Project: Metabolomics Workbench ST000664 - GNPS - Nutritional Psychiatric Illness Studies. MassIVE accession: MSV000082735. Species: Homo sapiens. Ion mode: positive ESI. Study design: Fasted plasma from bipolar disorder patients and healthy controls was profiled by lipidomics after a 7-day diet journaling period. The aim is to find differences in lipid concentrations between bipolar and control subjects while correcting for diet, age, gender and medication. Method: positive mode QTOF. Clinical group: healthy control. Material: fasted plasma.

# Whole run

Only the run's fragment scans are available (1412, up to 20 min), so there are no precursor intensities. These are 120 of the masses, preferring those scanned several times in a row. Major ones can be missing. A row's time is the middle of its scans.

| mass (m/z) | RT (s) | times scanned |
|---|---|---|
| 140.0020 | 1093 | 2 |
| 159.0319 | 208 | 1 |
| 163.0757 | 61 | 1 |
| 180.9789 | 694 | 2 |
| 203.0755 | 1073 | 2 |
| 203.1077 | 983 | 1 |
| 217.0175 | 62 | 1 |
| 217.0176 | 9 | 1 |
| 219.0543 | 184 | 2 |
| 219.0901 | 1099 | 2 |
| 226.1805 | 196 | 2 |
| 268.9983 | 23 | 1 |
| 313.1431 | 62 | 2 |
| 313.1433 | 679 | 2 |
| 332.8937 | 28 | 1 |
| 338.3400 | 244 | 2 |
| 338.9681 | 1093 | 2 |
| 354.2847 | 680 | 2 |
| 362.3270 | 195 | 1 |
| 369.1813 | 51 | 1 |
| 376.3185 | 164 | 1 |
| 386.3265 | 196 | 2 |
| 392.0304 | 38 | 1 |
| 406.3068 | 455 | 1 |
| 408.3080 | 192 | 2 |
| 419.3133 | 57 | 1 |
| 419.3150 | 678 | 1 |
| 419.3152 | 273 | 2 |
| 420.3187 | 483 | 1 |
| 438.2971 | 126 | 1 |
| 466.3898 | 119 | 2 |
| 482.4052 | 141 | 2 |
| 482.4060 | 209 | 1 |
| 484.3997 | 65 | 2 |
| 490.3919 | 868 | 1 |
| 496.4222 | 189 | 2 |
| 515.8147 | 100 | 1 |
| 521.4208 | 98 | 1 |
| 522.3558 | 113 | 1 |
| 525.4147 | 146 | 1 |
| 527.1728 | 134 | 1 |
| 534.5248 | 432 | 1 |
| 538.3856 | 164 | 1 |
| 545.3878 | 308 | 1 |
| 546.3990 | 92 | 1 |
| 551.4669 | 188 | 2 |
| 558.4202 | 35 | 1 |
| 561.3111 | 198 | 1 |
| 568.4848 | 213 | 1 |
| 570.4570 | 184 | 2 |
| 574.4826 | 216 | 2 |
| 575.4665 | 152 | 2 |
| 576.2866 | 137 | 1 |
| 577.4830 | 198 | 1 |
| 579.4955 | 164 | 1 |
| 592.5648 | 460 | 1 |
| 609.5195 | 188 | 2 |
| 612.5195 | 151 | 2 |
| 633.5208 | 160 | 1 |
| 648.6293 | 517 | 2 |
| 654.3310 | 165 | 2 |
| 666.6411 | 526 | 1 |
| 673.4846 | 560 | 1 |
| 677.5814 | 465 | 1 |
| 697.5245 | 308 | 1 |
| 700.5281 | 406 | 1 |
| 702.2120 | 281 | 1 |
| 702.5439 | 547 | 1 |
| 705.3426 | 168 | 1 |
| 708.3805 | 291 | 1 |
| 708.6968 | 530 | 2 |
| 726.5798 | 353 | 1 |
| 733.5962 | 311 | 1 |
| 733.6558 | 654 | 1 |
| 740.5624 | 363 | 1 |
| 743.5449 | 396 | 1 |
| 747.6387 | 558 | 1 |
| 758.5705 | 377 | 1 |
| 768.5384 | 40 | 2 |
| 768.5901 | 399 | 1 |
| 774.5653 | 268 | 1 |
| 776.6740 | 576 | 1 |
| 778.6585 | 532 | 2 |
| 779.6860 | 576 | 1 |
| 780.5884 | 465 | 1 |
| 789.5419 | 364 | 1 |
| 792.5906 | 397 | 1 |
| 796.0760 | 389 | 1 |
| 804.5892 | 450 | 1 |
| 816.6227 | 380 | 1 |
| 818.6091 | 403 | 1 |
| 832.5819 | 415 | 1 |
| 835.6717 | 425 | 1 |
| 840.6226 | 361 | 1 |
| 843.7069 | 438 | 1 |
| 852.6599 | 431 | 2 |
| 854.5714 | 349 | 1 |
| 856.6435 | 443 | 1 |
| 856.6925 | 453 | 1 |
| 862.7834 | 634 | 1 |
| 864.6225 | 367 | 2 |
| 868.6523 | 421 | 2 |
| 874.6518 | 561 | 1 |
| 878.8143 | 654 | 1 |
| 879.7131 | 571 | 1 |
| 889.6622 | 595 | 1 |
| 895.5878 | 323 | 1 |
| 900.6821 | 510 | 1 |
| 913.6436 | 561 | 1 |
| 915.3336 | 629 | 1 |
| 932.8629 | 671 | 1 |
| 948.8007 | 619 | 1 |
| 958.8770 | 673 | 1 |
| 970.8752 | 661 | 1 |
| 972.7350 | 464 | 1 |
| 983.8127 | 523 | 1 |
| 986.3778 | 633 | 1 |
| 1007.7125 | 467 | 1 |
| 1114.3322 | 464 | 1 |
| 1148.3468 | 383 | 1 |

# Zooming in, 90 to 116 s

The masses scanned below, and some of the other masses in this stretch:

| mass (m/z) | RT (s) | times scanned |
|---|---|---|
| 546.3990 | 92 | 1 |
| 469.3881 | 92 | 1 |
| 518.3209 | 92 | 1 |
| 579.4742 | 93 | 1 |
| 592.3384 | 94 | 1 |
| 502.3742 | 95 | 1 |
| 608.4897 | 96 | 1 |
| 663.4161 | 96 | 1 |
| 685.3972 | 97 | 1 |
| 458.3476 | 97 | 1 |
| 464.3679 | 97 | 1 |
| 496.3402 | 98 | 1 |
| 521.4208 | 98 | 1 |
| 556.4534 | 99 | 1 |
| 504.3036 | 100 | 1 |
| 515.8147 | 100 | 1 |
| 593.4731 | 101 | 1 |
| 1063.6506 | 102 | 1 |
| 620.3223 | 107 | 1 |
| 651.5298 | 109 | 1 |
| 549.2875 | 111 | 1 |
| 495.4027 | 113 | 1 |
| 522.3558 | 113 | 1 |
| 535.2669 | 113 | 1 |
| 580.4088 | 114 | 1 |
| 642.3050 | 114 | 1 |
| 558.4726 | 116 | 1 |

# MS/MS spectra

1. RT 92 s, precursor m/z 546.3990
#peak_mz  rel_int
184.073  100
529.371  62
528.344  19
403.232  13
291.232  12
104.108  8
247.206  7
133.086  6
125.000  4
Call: Mass differences fit NH3 to 529.371. Fragments with one fitting formula: 104.108 C5H14NO+.

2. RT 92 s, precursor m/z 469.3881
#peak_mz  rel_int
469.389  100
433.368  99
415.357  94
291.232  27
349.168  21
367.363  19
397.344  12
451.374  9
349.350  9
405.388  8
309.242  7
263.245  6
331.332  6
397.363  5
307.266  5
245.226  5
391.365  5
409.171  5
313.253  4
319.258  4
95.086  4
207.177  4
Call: Mass differences fit 2 H2O to 433.368, 3 H2O to 415.357.

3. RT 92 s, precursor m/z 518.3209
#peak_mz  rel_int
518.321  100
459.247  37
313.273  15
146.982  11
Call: Tentatively the lipid LPC 16:0 (C24H50NO7P, [M+Na]+).
Fragment ions: 518.321 = precursor; 459.247 = C21H41NaO7P+ (loss of C3H9N); 313.273 = C19H37O3+; 146.982 = C2H5NaO4P+

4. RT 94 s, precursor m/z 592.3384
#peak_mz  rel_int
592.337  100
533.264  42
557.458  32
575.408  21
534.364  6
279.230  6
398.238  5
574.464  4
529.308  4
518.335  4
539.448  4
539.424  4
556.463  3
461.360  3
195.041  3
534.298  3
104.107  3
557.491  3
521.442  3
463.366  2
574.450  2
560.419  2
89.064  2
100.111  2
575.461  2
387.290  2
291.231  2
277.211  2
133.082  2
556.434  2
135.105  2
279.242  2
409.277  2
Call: Best ion formula, uncertain: C30H52NNaO7P+.

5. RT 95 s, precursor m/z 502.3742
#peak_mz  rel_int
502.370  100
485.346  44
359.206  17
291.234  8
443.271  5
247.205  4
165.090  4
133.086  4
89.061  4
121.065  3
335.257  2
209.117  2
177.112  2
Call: Fragments with one fitting formula: 89.061 C4H9O2+.

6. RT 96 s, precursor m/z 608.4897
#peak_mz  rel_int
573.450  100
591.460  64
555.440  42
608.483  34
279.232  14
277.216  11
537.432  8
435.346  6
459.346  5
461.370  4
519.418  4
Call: Best ion formula, uncertain: C36H66NO6+. This scan alone may not settle the call.
Fragment ions: 608.483 = precursor; 591.460 = C36H63O6+ (loss of NH3); 573.450 = C36H61O5+ (loss of H2O + NH3); 555.440 = C36H59O4+ (loss of 2 H2O + NH3); 537.432 = C36H57O3+; 519.418 = C36H55O2+; 435.346 = C27H47O4+ (loss of C9H19NO2); 279.232 = C18H31O2+; 277.216 = C18H29O2+

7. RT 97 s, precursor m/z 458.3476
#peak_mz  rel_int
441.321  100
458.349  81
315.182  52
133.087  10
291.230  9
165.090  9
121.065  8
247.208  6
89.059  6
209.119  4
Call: Likely formula C25H44O6 ([M+NH4]+, ion C25H48NO6+).
Fragment ions: 458.349 = precursor; 441.321 = C25H45O6+ (loss of NH3); 315.182 = C16H27O6+ (loss of C9H21N); 247.208 = C17H27O+; 209.119 = C12H17O3+; 121.065 = C8H9O+
Possible structures for C25H44O6 [M+NH4]+ (probability): CCCCCCC(C)(C)c1ccc(OCCOCCOCCOCCOCCO)cc1, p=0.50; CCCCCCCCCc1ccc(OCCOCCOCCOCCOCCO)cc1, p=0.06; CCC(C)CCC(CC)c1ccc(OCCOCCOCCOCCOCCO)cc1, p=0.04; CCCCCC(C)(CC)c1ccc(OCCOCCOCCOCCOCCO)cc1, p=0.04; none of these, p=0.36

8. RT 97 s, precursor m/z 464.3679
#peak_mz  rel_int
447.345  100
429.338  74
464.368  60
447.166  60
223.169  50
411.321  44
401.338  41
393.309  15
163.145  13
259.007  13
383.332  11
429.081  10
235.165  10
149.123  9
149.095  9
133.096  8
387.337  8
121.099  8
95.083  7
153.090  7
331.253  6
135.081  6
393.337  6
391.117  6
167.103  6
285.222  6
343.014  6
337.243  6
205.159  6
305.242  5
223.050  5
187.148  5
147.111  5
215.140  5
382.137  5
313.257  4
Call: Mass differences fit NH3 to 447.345. Fragments with one fitting formula: 133.096 C5H13N2O2+.

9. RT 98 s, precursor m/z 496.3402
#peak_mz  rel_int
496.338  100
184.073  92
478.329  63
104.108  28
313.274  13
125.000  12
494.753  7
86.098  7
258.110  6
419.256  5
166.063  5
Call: LPC 16:0, C24H50NO7P, [M+H]+; lysophosphatidylcholine by its class-specific fragments.
Fragment ions: 496.338 = precursor; 478.329 = C24H49NO6P+ (loss of H2O); 419.256 = C21H40O6P+; 313.274 = C19H37O3+ (loss of C5H14NO4P); 258.110 = C8H21NO6P+; 184.073 = C5H15NO4P+; 166.063 = C5H13NO3P+; 125.000 = C2H6O4P+; 104.108 = C5H14NO+; 86.098 = C5H12N+

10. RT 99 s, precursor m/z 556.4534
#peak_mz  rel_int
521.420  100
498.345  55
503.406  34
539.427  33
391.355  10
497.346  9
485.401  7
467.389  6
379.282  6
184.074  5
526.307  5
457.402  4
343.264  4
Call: Best ion formula, uncertain: C32H62NO6+.
Fragment ions: 539.427 = C32H59O6+ (loss of NH3); 521.420 = C32H57O5+ (loss of H2O + NH3); 503.406 = C32H55O4+ (loss of 2 H2O + NH3); 485.401 = C32H53O3+; 467.389 = C32H51O2+; 457.402 = C31H53O2+; 391.355 = C26H47O2+ (loss of C6H15NO4)
Possible structures for C32H58O6 [M+NH4]+ (probability): 13,20-dioxodotriacontanedioic acid, O=C(O)CCCCCCCCCCCC(=O)CCCCCCC(=O)CCCCCCCCCCCC(=O)O, p=0.34; none of these, p=0.66

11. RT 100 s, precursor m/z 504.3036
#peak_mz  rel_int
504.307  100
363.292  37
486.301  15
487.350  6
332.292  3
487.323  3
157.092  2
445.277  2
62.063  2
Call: Tentatively the lipid LPE 20:3 (C25H46NO7P, [M+H]+). This scan alone may not settle the call.
Fragment ions: 504.307 = precursor; 486.301 = C25H45NO6P+ (loss of H2O); 363.292 = C23H39O3+ (loss of C2H8NO4P)

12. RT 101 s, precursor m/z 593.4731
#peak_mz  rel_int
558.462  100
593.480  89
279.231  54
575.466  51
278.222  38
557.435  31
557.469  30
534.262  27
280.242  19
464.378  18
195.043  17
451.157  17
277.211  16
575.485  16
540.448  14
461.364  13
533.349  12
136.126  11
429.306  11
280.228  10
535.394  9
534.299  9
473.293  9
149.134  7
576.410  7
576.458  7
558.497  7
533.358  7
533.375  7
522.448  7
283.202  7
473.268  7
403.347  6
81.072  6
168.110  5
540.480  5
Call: Best ion formula, uncertain: C36H65O6+. This scan alone may not settle the call.
Fragment ions: 593.480 = precursor; 575.466 = C36H63O5+ (loss of H2O); 461.364 = C29H49O4+ (loss of C7H16O2); 279.231 = C18H31O2+

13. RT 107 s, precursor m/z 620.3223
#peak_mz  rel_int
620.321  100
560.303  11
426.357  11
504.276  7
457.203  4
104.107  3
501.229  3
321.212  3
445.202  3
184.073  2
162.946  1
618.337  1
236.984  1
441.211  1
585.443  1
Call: Mass differences fit C2H4O2 to 560.303. Fragments with one fitting formula: 104.107 C5H14NO+.

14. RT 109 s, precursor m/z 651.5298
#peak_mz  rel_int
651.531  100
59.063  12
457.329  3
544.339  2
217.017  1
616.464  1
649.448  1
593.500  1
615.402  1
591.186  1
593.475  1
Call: Best ion formula, uncertain: C38H71N2O6+. Another ion of the same compound would help confirm this.

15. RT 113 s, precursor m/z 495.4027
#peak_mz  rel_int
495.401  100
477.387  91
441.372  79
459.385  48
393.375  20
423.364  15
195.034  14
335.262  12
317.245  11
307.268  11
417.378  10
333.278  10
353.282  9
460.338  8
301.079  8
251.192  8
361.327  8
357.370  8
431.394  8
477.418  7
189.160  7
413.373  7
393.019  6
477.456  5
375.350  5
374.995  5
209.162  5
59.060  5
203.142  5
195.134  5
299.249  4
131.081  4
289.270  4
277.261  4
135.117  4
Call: Best ion formula, uncertain: C30H55O5+. This scan alone may not settle the call.
Fragment ions: 495.401 = precursor; 459.385 = C30H51O3+ (loss of 2 H2O); 441.372 = C30H49O2+ (loss of 3 H2O); 423.364 = C30H47O+; 393.375 = C26H49O2+ (loss of C4H6O3); 375.350 = C22H47O4+ (loss of C8H8O); 333.278 = C22H37O2+ (loss of C8H18O3); 203.142 = C14H19O+; 135.117 = C10H15+

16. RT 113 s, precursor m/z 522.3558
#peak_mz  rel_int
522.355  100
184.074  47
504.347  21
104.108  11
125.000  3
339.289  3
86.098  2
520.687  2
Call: LPC 18:1, C26H52NO7P, [M+H]+; lysophosphatidylcholine by its class-specific fragments.
Fragment ions: 522.355 = precursor; 504.347 = C26H51NO6P+ (loss of H2O); 339.289 = C21H39O3+ (loss of C5H14NO4P); 184.074 = C5H15NO4P+; 125.000 = C2H6O4P+; 104.108 = C5H14NO+; 86.098 = C5H12N+

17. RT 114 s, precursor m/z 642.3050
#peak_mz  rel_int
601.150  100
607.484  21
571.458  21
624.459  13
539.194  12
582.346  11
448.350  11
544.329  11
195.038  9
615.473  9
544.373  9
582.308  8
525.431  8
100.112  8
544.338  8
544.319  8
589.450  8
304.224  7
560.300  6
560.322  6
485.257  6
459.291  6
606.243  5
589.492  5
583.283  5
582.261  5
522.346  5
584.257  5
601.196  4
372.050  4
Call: Best ion formula, uncertain: C38H44NO8+. Another ion of the same compound would help confirm this. Some main peaks are unassigned, so the spectrum may be mixed.

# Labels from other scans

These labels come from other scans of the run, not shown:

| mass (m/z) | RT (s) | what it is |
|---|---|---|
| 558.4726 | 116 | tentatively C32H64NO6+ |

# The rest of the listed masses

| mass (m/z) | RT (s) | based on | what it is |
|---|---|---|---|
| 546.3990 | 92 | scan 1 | no label |
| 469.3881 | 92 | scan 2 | no label |
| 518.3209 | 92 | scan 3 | tentatively LPC 16:0, C24H50NO7P [M+Na]+ |
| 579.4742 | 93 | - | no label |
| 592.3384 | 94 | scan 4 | tentatively C30H52NNaO7P+ |
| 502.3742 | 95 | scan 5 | no label |
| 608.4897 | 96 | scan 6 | tentatively C36H66NO6+ |
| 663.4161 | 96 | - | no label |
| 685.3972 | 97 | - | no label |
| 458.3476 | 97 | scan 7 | probably C25H44O6 [M+NH4]+ |
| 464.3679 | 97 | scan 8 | no label |
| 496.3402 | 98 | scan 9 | LPC 16:0, C24H50NO7P [M+H]+ |
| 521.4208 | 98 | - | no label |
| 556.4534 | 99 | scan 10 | tentatively C32H62NO6+ |
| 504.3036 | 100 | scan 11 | tentatively LPE 20:3, C25H46NO7P [M+H]+ |
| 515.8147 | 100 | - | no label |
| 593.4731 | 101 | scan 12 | tentatively C36H65O6+ |
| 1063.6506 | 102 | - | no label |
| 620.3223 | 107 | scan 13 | no label |
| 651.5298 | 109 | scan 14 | tentatively C38H71N2O6+ |
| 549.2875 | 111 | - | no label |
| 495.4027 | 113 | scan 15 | tentatively C30H55O5+ |
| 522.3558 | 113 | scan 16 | LPC 18:1, C26H52NO7P [M+H]+ |
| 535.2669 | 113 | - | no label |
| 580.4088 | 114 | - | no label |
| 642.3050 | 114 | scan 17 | tentatively C38H44NO8+ (the spectrum may be mixed) |